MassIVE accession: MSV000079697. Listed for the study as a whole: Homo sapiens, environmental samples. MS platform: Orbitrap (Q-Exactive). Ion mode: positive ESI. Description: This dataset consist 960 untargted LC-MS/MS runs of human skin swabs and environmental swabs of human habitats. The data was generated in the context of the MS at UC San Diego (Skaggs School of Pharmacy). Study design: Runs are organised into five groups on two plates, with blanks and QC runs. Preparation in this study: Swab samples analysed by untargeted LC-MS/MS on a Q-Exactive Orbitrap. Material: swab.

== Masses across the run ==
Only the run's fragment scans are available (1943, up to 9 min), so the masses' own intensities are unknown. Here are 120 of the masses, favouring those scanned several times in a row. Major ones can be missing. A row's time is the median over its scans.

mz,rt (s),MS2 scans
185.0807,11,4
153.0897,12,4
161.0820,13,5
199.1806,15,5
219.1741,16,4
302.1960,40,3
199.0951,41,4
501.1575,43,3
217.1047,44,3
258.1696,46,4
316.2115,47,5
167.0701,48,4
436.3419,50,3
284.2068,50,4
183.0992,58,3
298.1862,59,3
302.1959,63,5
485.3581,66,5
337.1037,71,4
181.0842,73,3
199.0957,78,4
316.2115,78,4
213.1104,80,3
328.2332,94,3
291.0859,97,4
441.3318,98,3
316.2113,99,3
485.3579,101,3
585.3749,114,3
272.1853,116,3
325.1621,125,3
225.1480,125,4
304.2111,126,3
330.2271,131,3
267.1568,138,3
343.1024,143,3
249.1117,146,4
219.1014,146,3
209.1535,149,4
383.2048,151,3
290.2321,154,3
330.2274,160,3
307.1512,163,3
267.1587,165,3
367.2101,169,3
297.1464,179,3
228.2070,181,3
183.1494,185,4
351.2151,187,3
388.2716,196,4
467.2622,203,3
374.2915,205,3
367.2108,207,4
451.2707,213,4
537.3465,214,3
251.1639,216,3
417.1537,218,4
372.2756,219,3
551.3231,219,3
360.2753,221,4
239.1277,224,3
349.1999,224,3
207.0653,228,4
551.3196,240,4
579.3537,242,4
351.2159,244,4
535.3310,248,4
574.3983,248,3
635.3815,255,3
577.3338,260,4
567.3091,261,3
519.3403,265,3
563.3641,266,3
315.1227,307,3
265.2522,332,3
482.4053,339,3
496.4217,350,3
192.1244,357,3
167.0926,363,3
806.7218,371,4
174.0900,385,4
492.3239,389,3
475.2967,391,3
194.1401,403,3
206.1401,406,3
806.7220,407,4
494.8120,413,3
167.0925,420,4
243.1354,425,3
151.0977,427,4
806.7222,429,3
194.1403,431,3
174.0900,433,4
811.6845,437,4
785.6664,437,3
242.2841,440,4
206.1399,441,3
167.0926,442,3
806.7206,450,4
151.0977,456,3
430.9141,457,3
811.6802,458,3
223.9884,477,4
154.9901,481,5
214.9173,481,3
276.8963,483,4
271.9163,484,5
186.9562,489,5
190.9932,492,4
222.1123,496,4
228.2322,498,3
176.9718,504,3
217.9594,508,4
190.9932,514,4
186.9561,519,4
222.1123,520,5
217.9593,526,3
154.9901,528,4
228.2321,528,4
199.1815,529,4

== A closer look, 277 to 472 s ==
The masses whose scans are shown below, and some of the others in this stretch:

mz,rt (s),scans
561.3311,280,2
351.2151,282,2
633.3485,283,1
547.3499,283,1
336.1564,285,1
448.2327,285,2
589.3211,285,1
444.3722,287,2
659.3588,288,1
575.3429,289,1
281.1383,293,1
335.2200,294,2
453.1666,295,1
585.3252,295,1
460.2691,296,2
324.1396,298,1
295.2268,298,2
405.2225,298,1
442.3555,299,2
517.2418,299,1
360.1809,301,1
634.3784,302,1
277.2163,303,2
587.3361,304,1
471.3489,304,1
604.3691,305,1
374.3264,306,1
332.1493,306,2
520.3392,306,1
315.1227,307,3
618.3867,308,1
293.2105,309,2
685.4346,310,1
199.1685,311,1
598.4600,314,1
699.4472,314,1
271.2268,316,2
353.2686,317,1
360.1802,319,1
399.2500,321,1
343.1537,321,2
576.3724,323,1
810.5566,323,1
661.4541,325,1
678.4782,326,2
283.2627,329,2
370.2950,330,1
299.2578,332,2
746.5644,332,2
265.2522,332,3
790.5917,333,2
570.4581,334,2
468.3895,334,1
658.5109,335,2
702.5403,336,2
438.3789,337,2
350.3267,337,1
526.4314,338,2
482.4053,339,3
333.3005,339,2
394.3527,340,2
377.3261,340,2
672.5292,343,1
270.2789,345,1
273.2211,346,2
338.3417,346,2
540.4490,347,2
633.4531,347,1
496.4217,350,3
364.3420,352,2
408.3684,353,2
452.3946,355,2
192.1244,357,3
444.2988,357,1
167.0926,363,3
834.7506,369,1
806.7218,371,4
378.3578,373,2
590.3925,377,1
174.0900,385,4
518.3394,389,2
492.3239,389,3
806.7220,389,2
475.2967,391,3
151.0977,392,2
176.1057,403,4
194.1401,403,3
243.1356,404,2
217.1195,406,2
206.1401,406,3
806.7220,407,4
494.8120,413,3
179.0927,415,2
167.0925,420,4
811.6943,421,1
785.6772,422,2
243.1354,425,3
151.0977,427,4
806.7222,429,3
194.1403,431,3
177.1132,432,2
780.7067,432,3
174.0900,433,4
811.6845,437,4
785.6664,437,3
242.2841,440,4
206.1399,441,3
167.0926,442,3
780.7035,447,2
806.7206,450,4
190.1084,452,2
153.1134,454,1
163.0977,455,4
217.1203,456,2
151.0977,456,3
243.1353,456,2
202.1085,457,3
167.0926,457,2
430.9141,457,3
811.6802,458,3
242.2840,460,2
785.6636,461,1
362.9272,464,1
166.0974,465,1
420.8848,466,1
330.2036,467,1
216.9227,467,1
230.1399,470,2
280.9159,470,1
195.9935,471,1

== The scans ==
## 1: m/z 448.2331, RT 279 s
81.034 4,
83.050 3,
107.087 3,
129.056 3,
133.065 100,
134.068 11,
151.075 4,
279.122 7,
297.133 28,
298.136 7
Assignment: Ion C24H34NO7+, likely [M+NH4]+ of C24H30O7; structure open.
Peak assignments:
  m/z 81.034 C5H5O+
  m/z 133.065 C9H9O+
  m/z 151.075 C9H11O2+
  m/z 279.122 C15H19O5+
  m/z 297.133 C15H21O6+

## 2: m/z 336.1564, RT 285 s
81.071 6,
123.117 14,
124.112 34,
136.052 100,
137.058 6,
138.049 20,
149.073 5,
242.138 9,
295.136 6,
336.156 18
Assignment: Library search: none. No formula scored well. Fragments with one fitting formula: 124.112 C8H14N+, 123.117 C9H15+.

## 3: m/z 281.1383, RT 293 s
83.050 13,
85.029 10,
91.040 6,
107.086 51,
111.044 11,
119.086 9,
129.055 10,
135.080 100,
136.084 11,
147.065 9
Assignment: Composition C15H21O5+; not identified further.
Chance of each structure for C15H22O6 [M+H-H2O]+:
  0.09 Cc1ccc(C2OC(CO)C(O)C(C(O)CO)O2)cc1C
  0.05 Cc1ccc(C2OCC(O)C(C(O)C(O)CO)O2)c(C)c1
  0.86 something else
Peak assignments:
  m/z 83.050 C5H7O+
  m/z 85.029 C4H5O2+
  m/z 107.086 C8H11+
  m/z 111.044 C6H7O2+
  m/z 119.086 C9H11+
  m/z 129.055 C6H9O3+
  m/z 135.080 C9H11O+
  m/z 147.065 C6H11O4+

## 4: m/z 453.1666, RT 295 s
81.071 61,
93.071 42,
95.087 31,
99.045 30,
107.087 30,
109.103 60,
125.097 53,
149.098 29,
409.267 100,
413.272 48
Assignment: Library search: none. No formula scored well. Fragments with one fitting formula: 93.071 C7H9+.

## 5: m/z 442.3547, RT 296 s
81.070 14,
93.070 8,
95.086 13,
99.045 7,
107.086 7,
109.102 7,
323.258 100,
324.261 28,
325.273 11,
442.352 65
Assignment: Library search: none. No formula scored well. Fragments with one fitting formula: 109.102 C8H13+, 107.086 C8H11+, 99.045 C5H7O2+, 95.086 C7H11+, 93.070 C7H9+, 81.070 C6H9+.

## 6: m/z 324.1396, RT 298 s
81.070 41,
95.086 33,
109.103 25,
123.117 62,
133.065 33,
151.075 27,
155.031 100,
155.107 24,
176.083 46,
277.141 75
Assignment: Tentative composition C14H23NNaO6+.
Peak assignments:
  m/z 81.070 C6H9+
  m/z 95.086 C7H11+
  m/z 123.117 C9H15+
  m/z 133.065 C9H9O+
  m/z 151.075 C9H11O2+
  m/z 155.031 C5H8NaO4+
  m/z 155.107 C9H15O2+
  m/z 176.083 C11H12O2+•

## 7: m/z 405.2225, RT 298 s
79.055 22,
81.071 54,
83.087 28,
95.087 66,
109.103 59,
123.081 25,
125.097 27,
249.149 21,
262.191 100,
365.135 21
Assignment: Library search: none. No formula scored well. Fragments with one fitting formula: 125.097 C8H13O+.

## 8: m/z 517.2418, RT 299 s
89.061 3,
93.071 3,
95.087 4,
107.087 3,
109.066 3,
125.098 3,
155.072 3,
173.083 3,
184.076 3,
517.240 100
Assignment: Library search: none. No formula scored well.

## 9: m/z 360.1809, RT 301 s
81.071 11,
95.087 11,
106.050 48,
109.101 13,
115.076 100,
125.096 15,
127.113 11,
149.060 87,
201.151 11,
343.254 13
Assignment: Composition C20H26NO5+; not identified further.
Peak assignments:
  m/z 109.101 C8H13+
  m/z 115.076 C6H11O2+
  m/z 125.096 C8H13O+
  m/z 149.060 C9H9O2+
  m/z 201.151 C14H19N+•

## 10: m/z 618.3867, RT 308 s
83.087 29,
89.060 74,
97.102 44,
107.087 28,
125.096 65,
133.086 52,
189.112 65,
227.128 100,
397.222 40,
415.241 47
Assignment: Composition C31H56NO11+; not identified further.
Peak assignments:
  m/z 89.060 C4H9O2+
  m/z 97.102 C7H13+
  m/z 125.096 C8H13O+
  m/z 133.086 C6H13O3+
  m/z 189.112 C9H17O4+
  m/z 227.128 C12H19O4+
  m/z 397.222 C21H33O7+

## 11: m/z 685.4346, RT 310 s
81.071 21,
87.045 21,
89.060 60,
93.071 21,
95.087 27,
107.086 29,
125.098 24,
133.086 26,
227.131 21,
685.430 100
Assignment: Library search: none. No formula scored well. Fragments with one fitting formula: 107.086 C8H11+, 89.060 C4H9O2+. Possible markers: 89.060 (polyethylene glycol unit).

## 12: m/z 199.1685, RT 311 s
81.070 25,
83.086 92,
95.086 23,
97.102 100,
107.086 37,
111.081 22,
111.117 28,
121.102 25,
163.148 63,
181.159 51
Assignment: Composition C12H23O2+; not identified further.
Peak assignments:
  m/z 81.070 C6H9+
  m/z 83.086 C6H11+
  m/z 95.086 C7H11+
  m/z 97.102 C7H13+
  m/z 107.086 C8H11+
  m/z 111.081 C7H11O+ (C5H12O lost)
  m/z 111.117 C8H15+ (C4H8O2 lost)
  m/z 121.102 C9H13+
  m/z 163.148 C12H19+ (2 H2O lost)
  m/z 181.159 C12H21O+ (H2O lost)

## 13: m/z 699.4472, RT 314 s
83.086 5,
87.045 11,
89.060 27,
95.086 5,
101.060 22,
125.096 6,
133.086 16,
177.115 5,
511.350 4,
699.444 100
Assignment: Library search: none. No formula scored well. Fragments with one fitting formula: 133.086 C6H13O3+, 125.096 C8H13O+, 101.060 C5H9O2+, 95.086 C7H11+, 89.060 C4H9O2+, 87.045 C4H7O2+, 83.086 C6H11+. Possible markers: 133.086 (polyethylene glycol unit), 89.060 (polyethylene glycol unit).

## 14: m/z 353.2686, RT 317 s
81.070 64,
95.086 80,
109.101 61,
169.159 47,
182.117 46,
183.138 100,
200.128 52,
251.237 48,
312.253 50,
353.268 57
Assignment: Composition C21H37O4+; not identified further.
Peak assignments:
  m/z 81.070 C6H9+
  m/z 95.086 C7H11+
  m/z 109.101 C8H13+
  m/z 169.159 C11H21O+
  m/z 183.138 C11H19O2+
  m/z 251.237 C17H31O+
  m/z 353.268 precursor

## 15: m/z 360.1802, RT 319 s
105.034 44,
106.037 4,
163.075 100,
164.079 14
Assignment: Tentatively Di(propylene glycol) dibenzoate, CC(COCC(C)OC(=O)c1ccccc1)OC(=O)c1ccccc1 (C20H22O5, [M+NH4]+). Likely class: Benzene and substituted derivatives.
Chance of each structure for C20H22O5 [M+NH4]+:
  0.63 Di(propylene glycol) dibenzoate, CC(COCC(C)OC(=O)c1ccccc1)OC(=O)c1ccccc1
  0.14 2-(2-benzoyloxypropoxy)propyl benzoate, CC(COC(=O)c1ccccc1)OCC(C)OC(=O)c1ccccc1
  0.06 2-(1-benzoyloxypropan-2-yloxy)propyl benzoate, CC(COC(=O)c1ccccc1)OC(C)COC(=O)c1ccccc1
  0.04 3-(3-benzoyloxypropoxy)propyl benzoate, O=C(OCCCOCCCOC(=O)c1ccccc1)c1ccccc1
  0.13 something else
Peak assignments:
  m/z 105.034 C7H5O+
  m/z 163.075 C10H11O2+

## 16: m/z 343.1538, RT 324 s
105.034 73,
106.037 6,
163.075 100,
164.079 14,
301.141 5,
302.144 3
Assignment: Comes out with scan 15, and the two masses fit one molecule, C20H22O5, as [M+NH4]+ there and [M+H]+ here. So this ion is probably C20H23O5+.
Peak assignments:
  m/z 105.034 C7H5O+
  m/z 163.075 C10H11O2+

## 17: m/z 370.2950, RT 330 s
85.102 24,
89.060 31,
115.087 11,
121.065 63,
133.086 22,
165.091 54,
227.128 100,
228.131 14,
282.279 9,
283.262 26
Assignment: Ion C21H40NO4+, likely [M+NH4]+ of C21H36O4; structure open.
Chance of each structure for C21H36O4 [M+NH4]+:
  0.29 CCCCCCC(C)(C)c1ccc(OCCOCCOCCO)cc1
  0.71 something else
Peak assignments:
  m/z 85.102 C6H13+
  m/z 121.065 C8H9O+
  m/z 165.091 C10H13O2+
  m/z 227.128 C12H19O4+
  m/z 282.279 C18H36NO+ (C3H4O3 lost)

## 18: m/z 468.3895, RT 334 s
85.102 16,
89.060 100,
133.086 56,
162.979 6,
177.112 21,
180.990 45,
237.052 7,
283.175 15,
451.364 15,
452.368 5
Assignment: Ion C24H54NO7+, likely [M+NH4]+ of C24H50O7; structure open.
Chance of each structure for C24H50O7 [M+NH4]+:
  0.44 Hexaethylene glycol monododecyl ether, CCCCCCCCCCCCOCCOCCOCCOCCOCCOCCO
  0.56 something else
Peak assignments:
  m/z 85.102 C6H13+
  m/z 283.175 C12H27O7+
  m/z 451.364 C24H51O7+ (NH3 lost)

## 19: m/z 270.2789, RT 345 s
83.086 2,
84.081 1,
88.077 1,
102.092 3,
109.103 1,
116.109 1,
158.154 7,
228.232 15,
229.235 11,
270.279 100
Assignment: Ion C17H36NO+, likely [M+H]+ of C17H35NO; structure open.
Chance of each structure for C17H35NO [M+H]+:
  0.11 N-octylnonanamide, CCCCCCCCNC(=O)CCCCCCCC
  0.89 something else
Peak assignments:
  m/z 83.086 C6H11+
  m/z 84.081 C5H10N+
  m/z 102.092 C5H12NO+
  m/z 158.154 C9H20NO+
  m/z 228.232 C14H30NO+ (C3H6 lost)
  m/z 270.279 precursor

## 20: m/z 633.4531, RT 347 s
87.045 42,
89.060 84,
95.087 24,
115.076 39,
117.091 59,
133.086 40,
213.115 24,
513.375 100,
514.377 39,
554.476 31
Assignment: Ion C32H66NaO10+, likely [M+Na]+ of C32H66O10; structure open. Another ion of the same compound would help confirm this.
Peak assignments:
  m/z 87.045 C4H7O2+
  m/z 89.060 C4H9O2+
  m/z 115.076 C6H11O2+
  m/z 117.091 C6H13O2+
  m/z 133.086 C6H13O3+
  m/z 513.375 C27H54NaO7+

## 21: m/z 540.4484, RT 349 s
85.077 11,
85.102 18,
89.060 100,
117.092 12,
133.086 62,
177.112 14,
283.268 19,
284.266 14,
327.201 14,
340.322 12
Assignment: Ion C28H62NO8+, likely [M+NH4]+ of C28H58O8; structure open. Likely class: Organooxygen compounds.
Chance of each structure for C28H58O8 [M+NH4]+:
  0.52 CCCCCCCCCCCCCCOCCOCCOCCOCCOCCOCCOCCO
  0.48 something else
Peak assignments:
  m/z 85.102 C6H13+
  m/z 117.092 C6H13O2+
  m/z 327.201 C14H31O8+

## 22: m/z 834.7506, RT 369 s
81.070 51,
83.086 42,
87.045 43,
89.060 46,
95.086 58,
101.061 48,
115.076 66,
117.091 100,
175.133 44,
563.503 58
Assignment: Composition C52H100NO6+; not identified further. Likely class: Glycerolipids. A better scan would help confirm this.
Peak assignments:
  m/z 81.070 C6H9+
  m/z 83.086 C6H11+
  m/z 87.045 C4H7O2+
  m/z 95.086 C7H11+
  m/z 115.076 C6H11O2+
  m/z 117.091 C6H13O2+
  m/z 175.133 C9H19O3+
  m/z 563.503 C36H67O4+

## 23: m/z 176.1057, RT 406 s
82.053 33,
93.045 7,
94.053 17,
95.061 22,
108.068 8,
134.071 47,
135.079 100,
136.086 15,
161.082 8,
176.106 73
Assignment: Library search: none. No formula scored well. Fragments with one fitting formula: 134.071 C7H8N3+.

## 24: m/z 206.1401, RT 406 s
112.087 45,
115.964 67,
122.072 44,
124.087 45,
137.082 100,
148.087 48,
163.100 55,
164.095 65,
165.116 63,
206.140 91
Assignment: Tentative composition C10H16N5+.

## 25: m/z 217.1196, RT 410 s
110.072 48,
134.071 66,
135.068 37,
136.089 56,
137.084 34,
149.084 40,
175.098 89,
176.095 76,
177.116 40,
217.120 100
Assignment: Tentative composition C10H13N6+. A better scan would help confirm this.

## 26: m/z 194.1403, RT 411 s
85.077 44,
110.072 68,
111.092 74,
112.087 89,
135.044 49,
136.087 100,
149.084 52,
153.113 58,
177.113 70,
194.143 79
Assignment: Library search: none. Ranked ion formulas (unconfirmed): C9H16N5+, score 0.77. Top candidate: [M+H]+ of C9H15N5. If C9H16N5+: peaks explained: 153.113 C7H13N4+, 136.087 C7H10N3+, 112.087 C5H10N3+, 111.092 C6H11N2+, 110.072 C5H8N3+, 85.077 C4H9N2+. Losses from the precursor: NH3 to 177.113, C2H7N to 149.084.

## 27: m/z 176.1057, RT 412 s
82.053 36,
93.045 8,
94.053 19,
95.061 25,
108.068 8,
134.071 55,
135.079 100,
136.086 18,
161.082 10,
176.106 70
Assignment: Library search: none. No formula scored well. Fragments with one fitting formula: 134.071 C7H8N3+.

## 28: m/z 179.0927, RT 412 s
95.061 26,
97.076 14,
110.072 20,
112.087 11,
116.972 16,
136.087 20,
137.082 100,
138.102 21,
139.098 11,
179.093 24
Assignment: Ion C8H11N4O+, likely [M+H]+ of C8H10N4O; structure open.
Peak assignments:
  m/z 95.061 C5H7N2+ (C3H4N2O lost)
  m/z 97.076 C5H9N2+ (C3H2N2O lost)
  m/z 110.072 C5H8N3+ (C3H3NO lost)
  m/z 112.087 C5H10N3+ (C3HNO lost)
  m/z 136.087 C7H10N3+ (HNCO lost)
  m/z 137.082 C6H9N4+ (C2H2O lost)
  m/z 179.093 precursor

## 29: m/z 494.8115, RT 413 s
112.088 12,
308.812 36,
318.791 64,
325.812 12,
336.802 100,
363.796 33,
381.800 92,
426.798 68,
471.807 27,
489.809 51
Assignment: Reads as inorganic or metal-containing ion.

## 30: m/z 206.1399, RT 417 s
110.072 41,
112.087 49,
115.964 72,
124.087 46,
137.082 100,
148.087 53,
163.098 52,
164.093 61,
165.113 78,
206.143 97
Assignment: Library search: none. No formula scored well. Losses from the precursor: C3H6 to 164.093. Fragments with one fitting formula: 148.087 C8H10N3+, 124.087 C6H10N3+, 112.087 C5H10N3+, 110.072 C5H8N3+. Possible markers: 110.072 (histidine immonium).

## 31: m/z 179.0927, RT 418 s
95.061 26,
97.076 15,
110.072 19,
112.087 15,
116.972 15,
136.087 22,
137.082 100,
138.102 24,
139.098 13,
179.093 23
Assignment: Ion C8H11N4O+, likely [M+H]+ of C8H10N4O; structure open.
Peak assignments:
  m/z 95.061 C5H7N2+ (C3H4N2O lost)
  m/z 97.076 C5H9N2+ (C3H2N2O lost)
  m/z 110.072 C5H8N3+ (C3H3NO lost)
  m/z 112.087 C5H10N3+ (C3HNO lost)
  m/z 136.087 C7H10N3+ (HNCO lost)
  m/z 137.082 C6H9N4+ (C2H2O lost)
  m/z 179.093 precursor

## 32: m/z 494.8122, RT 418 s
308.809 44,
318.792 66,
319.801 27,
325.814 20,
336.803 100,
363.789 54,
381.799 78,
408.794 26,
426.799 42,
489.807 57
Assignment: Reads as inorganic or metal-containing ion.

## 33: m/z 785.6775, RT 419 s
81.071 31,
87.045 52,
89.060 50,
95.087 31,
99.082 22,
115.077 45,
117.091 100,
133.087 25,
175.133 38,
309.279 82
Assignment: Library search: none. No formula scored well. Fragments with one fitting formula: 117.091 C6H13O2+, 89.060 C4H9O2+, 87.045 C4H7O2+. Possible markers: 89.060 (polyethylene glycol unit).

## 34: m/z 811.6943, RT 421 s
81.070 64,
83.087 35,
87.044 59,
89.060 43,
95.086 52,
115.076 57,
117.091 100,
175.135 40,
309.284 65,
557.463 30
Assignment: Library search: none. No formula scored well. Fragments with one fitting formula: 117.091 C6H13O2+, 115.076 C6H11O2+, 95.086 C7H11+, 89.060 C4H9O2+, 87.044 C4H7O2+, 81.070 C6H9+. Possible markers: 89.060 (polyethylene glycol unit).

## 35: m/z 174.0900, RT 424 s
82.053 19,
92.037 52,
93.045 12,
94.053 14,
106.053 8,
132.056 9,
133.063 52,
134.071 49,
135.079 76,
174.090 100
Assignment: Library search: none. No formula scored well. Fragments with one fitting formula: 134.071 C7H8N3+, 132.056 C7H6N3+.

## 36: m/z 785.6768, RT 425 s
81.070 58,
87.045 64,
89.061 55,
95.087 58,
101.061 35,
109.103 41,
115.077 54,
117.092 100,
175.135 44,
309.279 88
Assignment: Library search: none. No formula scored well. Fragments with one fitting formula: 87.045 C4H7O2+, 81.070 C6H9+.

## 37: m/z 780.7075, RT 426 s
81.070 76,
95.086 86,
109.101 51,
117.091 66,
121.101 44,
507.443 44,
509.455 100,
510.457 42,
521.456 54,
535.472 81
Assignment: Composition C48H94NO6+; not identified further.
Peak assignments:
  m/z 81.070 C6H9+
  m/z 95.086 C7H11+
  m/z 109.101 C8H13+
  m/z 117.091 C6H13O2+
  m/z 121.101 C9H13+
  m/z 507.443 C32H59O4+
  m/z 521.456 C33H61O4+
  m/z 535.472 C34H63O4+

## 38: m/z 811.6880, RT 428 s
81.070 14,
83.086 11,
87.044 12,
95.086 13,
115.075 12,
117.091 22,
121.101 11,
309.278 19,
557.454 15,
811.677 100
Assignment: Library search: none. No formula scored well. Fragments with one fitting formula: 121.101 C9H13+, 117.091 C6H13O2+, 115.075 C6H11O2+, 95.086 C7H11+, 87.044 C4H7O2+, 83.086 C6H11+, 81.070 C6H9+.

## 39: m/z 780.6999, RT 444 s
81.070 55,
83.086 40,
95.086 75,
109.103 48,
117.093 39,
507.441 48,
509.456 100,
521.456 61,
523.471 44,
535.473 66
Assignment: Tentative composition C48H92NO6+.

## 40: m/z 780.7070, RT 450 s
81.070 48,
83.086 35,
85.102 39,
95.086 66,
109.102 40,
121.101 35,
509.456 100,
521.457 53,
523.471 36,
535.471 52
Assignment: Level 3: TG 45:1 | C48H90O6 | [M+NH4]+.
Peak assignments:
  m/z 81.070 C6H9+
  m/z 83.086 C6H11+
  m/z 85.102 C6H13+
  m/z 95.086 C7H11+
  m/z 109.102 C8H13+
  m/z 121.101 C9H13+
  m/z 509.456 C32H61O4+
  m/z 521.457 C33H61O4+
  m/z 523.471 C33H63O4+
  m/z 535.471 C34H63O4+

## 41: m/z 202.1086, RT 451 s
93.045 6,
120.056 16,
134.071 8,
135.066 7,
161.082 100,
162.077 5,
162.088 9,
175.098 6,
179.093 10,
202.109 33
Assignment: Composition C10H12N5+; not identified further.
Peak assignments:
  m/z 93.045 C5H5N2+
  m/z 120.056 C6H6N3+ (C4H6N2 lost)
  m/z 134.071 C7H8N3+ (C3H4N2 lost)
  m/z 135.066 C6H7N4+ (C4H5N lost)
  m/z 161.082 C8H9N4+ (C2H3N lost)
  m/z 162.077 C7H8N5+ (C3H4 lost)
  m/z 175.098 C9H11N4+ (HCN lost)
  m/z 202.109 precursor

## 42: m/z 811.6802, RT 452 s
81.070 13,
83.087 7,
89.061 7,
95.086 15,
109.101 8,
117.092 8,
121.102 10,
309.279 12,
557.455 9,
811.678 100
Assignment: Tentative composition C50H92NaO6+.
Peak assignments:
  m/z 81.070 C6H9+
  m/z 95.086 C7H11+
  m/z 109.101 C8H13+
  m/z 117.092 C6H13O2+
  m/z 121.102 C9H13+
  m/z 309.279 C20H37O2+
  m/z 557.455 C34H62NaO4+
  m/z 811.678 precursor

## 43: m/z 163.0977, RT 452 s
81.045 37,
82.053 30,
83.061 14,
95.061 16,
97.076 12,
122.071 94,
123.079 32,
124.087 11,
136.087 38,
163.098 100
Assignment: Composition C8H11N4+; not identified further.
Peak assignments:
  m/z 81.045 C4H5N2+ (C4H6N2 lost)
  m/z 83.061 C4H7N2+ (C4H4N2 lost)
  m/z 95.061 C5H7N2+ (C3H4N2 lost)
  m/z 97.076 C5H9N2+ (C3H2N2 lost)
  m/z 122.071 C6H8N3+ (C2H3N lost)
  m/z 123.079 C6H9N3+•
  m/z 124.087 C6H10N3+ (C2HN lost)
  m/z 136.087 C7H10N3+ (HCN lost)
  m/z 163.098 precursor

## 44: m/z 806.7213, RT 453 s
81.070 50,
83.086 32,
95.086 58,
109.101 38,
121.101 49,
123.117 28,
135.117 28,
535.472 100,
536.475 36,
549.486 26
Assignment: triacylglycerol; TG 47:2; C50H92O6; [M+NH4]+.
Peak assignments:
  m/z 81.070 C6H9+
  m/z 83.086 C6H11+
  m/z 95.086 C7H11+
  m/z 109.101 C8H13+
  m/z 121.101 C9H13+
  m/z 123.117 C9H15+
  m/z 135.117 C10H15+
  m/z 535.472 C34H63O4+

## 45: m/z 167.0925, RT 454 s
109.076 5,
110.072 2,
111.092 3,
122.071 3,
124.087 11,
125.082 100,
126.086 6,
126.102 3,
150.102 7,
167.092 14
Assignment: Ion C7H11N4O+, likely [M+H]+ of C7H10N4O; structure open.
Chance of each structure for C7H10N4O [M+H]+:
  0.06 CC(=O)Nc1nc(C)nc(C)n1 (in silico)
  0.05 CC(=O)Nc1nnc(C)c(C)n1 (in silico)
  0.04 N-[6-(methylamino)pyrimidin-4-yl]acetamide, CNc1cc(NC(C)=O)ncn1
  0.85 something else
Peak assignments:
  m/z 109.076 C6H9N2+ (CH2N2O lost)
  m/z 124.087 C6H10N3+ (HNCO lost)
  m/z 125.082 C5H9N4+ (C2H2O lost)
  m/z 167.092 precursor

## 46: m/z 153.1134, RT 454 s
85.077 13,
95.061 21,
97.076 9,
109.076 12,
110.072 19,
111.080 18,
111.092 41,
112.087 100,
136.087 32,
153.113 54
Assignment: Composition C7H13N4+; not identified further.
Peak assignments:
  m/z 85.077 C4H9N2+ (C3H4N2 lost)
  m/z 95.061 C5H7N2+ (C2H6N2 lost)
  m/z 97.076 C5H9N2+ (C2H4N2 lost)
  m/z 109.076 C6H9N2+ (CH4N2 lost)
  m/z 110.072 C5H8N3+ (C2H5N lost)
  m/z 111.092 C6H11N2+ (CH2N2 lost)
  m/z 112.087 C5H10N3+ (C2H3N lost)
  m/z 136.087 C7H10N3+ (NH3 lost)
  m/z 153.113 precursor

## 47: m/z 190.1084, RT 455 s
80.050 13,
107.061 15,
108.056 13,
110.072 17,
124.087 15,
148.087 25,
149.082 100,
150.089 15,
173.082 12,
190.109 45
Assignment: Composition C9H12N5+; not identified further.
Peak assignments:
  m/z 80.050 C5H6N+
  m/z 107.061 C6H7N2+ (C3H5N3 lost)
  m/z 108.056 C5H6N3+ (C4H6N2 lost)
  m/z 110.072 C5H8N3+ (C4H4N2 lost)
  m/z 124.087 C6H10N3+ (C3H2N2 lost)
  m/z 148.087 C8H10N3+ (CH2N2 lost)
  m/z 149.082 C7H9N4+ (C2H3N lost)
  m/z 173.082 C9H9N4+ (NH3 lost)
  m/z 190.109 precursor

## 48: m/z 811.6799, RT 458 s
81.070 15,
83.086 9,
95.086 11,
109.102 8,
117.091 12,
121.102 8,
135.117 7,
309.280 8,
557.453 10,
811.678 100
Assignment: Tentative composition C52H91O6+.
Peak assignments:
  m/z 81.070 C6H9+
  m/z 83.086 C6H11+
  m/z 95.086 C7H11+
  m/z 109.102 C8H13+
  m/z 117.091 C6H13O2+
  m/z 121.102 C9H13+
  m/z 135.117 C10H15+
  m/z 309.280 C20H37O2+
  m/z 811.678 precursor

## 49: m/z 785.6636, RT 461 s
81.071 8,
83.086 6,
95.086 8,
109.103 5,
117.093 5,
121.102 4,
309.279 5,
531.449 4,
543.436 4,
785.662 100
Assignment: Tentative composition C48H90NaO6+.

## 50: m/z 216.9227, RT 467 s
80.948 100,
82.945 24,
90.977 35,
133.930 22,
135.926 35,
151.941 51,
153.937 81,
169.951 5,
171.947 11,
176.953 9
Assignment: Reads as inorganic or metal-containing ion.

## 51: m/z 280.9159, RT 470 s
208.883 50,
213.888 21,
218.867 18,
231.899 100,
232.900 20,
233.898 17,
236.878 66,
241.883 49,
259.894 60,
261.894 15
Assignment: Reads as inorganic or metal-containing ion.

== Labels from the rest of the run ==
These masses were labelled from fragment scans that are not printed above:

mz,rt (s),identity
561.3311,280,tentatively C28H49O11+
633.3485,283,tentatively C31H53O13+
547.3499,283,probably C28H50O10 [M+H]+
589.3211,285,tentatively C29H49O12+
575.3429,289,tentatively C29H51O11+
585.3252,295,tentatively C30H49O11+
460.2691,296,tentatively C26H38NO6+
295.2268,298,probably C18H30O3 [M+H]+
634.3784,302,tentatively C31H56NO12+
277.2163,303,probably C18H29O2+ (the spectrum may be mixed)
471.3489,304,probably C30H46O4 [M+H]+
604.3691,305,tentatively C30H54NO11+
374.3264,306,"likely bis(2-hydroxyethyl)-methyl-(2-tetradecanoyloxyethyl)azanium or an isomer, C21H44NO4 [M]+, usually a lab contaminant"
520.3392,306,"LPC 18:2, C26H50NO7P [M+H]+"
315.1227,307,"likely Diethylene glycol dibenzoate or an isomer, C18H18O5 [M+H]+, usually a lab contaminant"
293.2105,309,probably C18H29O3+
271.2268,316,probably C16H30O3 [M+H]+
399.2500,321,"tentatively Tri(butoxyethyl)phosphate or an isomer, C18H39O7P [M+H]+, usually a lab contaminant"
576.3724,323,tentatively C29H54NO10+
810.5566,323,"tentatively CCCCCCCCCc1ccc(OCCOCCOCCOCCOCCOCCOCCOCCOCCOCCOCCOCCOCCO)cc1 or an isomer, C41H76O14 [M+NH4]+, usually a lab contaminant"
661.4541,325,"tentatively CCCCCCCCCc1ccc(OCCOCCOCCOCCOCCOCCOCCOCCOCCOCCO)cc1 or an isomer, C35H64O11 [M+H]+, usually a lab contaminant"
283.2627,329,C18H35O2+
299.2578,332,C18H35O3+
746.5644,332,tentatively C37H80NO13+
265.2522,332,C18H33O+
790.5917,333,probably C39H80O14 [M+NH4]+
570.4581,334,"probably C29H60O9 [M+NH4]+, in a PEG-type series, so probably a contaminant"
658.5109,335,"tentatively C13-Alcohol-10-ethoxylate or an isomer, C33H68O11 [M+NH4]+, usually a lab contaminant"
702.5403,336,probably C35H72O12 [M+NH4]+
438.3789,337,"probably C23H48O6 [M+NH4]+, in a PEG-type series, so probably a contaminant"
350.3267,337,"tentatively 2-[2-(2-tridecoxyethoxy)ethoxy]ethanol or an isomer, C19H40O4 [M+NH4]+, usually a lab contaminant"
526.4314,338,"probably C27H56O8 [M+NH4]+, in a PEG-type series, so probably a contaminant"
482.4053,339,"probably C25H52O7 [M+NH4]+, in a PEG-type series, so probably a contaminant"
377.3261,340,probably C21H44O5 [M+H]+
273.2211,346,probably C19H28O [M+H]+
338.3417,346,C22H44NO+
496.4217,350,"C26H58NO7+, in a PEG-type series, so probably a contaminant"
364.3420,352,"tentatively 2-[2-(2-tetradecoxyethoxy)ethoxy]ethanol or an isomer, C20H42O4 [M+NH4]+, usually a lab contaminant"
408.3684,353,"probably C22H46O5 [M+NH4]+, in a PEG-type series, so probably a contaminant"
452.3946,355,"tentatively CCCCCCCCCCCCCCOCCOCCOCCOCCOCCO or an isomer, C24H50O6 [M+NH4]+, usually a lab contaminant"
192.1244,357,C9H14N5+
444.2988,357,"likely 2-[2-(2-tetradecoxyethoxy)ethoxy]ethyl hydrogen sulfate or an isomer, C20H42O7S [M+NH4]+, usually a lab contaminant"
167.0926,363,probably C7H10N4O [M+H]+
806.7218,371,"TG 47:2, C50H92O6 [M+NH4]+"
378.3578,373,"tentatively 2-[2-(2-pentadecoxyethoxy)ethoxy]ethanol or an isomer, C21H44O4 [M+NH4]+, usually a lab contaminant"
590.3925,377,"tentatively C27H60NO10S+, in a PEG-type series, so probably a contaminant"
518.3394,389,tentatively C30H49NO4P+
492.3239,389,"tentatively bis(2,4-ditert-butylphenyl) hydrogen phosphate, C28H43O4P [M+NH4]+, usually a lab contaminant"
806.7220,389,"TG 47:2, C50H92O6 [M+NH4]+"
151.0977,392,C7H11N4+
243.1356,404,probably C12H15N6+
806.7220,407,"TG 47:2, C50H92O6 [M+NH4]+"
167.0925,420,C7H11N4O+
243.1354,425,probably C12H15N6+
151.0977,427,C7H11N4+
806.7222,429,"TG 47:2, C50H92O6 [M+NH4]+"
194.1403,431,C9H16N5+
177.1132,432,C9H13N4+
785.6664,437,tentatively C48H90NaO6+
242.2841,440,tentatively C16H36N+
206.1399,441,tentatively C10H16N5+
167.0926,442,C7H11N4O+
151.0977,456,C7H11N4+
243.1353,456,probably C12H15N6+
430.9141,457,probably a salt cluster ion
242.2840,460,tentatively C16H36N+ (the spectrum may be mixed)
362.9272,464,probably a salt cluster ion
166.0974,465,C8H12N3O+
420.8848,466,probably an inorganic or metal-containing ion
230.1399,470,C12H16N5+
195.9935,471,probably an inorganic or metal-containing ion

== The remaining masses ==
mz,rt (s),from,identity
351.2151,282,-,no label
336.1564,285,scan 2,no label
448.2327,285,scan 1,probably C24H30O7 [M+NH4]+
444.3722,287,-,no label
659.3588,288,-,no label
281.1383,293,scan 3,C15H21O5+
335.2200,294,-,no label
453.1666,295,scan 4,no label
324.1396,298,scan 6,tentatively C14H23NNaO6+
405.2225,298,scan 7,no label
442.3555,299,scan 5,no label
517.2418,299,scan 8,no label
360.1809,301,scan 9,C20H26NO5+
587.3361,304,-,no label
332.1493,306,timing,"probably [M+NH4]+ of the molecule that gives 315.1227 (likely Diethylene glycol dibenzoate or an isomer), usually a lab contaminant"
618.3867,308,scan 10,C31H56NO11+
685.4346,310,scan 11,no label
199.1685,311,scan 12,C12H23O2+
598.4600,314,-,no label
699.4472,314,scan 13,no label
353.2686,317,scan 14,C21H37O4+
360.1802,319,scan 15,"tentatively Di(propylene glycol) dibenzoate, C20H22O5 [M+NH4]+, usually a lab contaminant"
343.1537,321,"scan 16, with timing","probably [M+H]+ of the molecule that gives 360.1802 (tentatively Di(propylene glycol) dibenzoate), usually a lab contaminant"
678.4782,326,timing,"probably [M+NH4]+ of the molecule that gives 661.4541 (C35H64O11), usually a lab contaminant"
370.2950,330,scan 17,"probably C21H36O4 [M+NH4]+, in a PEG-type series, so probably a contaminant"
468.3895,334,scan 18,probably C24H50O7 [M+NH4]+
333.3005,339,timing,"probably [M+H]+ of the molecule that gives 350.3267 (tentatively 2-[2-(2-tridecoxyethoxy)ethoxy]ethanol or an isomer), usually a lab contaminant"
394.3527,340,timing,probably [M+NH4]+ of the molecule that gives 377.3261 (C21H44O5)
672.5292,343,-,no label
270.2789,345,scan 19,probably C17H35NO [M+H]+
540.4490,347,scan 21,"probably C28H58O8 [M+NH4]+, in a PEG-type series, so probably a contaminant"
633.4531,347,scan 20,probably C32H66O10 [M+Na]+
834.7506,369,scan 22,probably C52H100NO6+
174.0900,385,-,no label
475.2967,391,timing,"probably [M+H]+ of the molecule that gives 492.3239 (C28H43O4P), usually a lab contaminant"
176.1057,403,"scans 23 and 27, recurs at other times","no label (perhaps background, or a peak's tail)"
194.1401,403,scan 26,no label
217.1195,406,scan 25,tentatively C10H13N6+
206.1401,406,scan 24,tentatively C10H16N5+
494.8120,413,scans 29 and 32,probably an inorganic or metal-containing ion
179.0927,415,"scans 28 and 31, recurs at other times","probably C8H10N4O [M+H]+ (perhaps background, or a peak's tail)"
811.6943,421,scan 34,no label
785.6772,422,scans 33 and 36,no label
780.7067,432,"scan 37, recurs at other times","C48H94NO6+ (perhaps background, or a peak's tail)"
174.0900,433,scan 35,no label
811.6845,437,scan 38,no label
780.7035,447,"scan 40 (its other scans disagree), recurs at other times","TG 45:1, C48H90O6 [M+NH4]+ (perhaps background, or a peak's tail)"
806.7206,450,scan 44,"TG 47:2, C50H92O6 [M+NH4]+"
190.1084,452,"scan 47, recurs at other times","C9H12N5+ (perhaps background, or a peak's tail)"
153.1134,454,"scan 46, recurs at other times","C7H13N4+ (perhaps background, or a peak's tail)"
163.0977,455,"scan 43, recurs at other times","C8H11N4+ (perhaps background, or a peak's tail)"
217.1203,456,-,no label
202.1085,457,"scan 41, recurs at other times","C10H12N5+ (perhaps background, or a peak's tail)"
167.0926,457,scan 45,probably C7H10N4O [M+H]+
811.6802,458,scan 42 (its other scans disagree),tentatively C50H92NaO6+
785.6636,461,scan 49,tentatively C48H90NaO6+
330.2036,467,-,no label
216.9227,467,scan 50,probably an inorganic or metal-containing ion
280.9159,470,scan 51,probably an inorganic or metal-containing ion

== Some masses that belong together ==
- At 307 s, 2 masses probably come from one molecule, likely Diethylene glycol dibenzoate or an isomer (C18H18O5), usually a lab contaminant: 315.1227 [M+H]+ and 332.1493 [M+NH4]+.
- At 319 s, 2 masses probably come from one molecule, tentatively Di(propylene glycol) dibenzoate (C20H22O5), usually a lab contaminant: 360.1802 [M+NH4]+ and 343.1537 [M+H]+.
- At 325 s, 2 masses probably come from one molecule, tentatively CCCCCCCCCc1ccc(OCCOCCOCCOCCOCCOCCOCCOCCOCCOCCO)cc1 or an isomer (C35H64O11), usually a lab contaminant: 661.4541 [M+H]+ and 678.4782 [M+NH4]+.
- At 337 s, 2 masses probably come from one molecule, tentatively 2-[2-(2-tridecoxyethoxy)ethoxy]ethanol or an isomer (C19H40O4), usually a lab contaminant: 350.3267 [M+NH4]+ and 333.3005 [M+H]+.
- At 340 s, 2 masses probably come from one molecule, C21H44O5: 377.3261 [M+H]+ and 394.3527 [M+NH4]+.
- At 389 s, 2 masses probably come from one molecule, tentatively bis(2,4-ditert-butylphenyl) hydrogen phosphate (C28H43O4P), usually a lab contaminant: 492.3239 [M+NH4]+ and 475.2967 [M+H]+.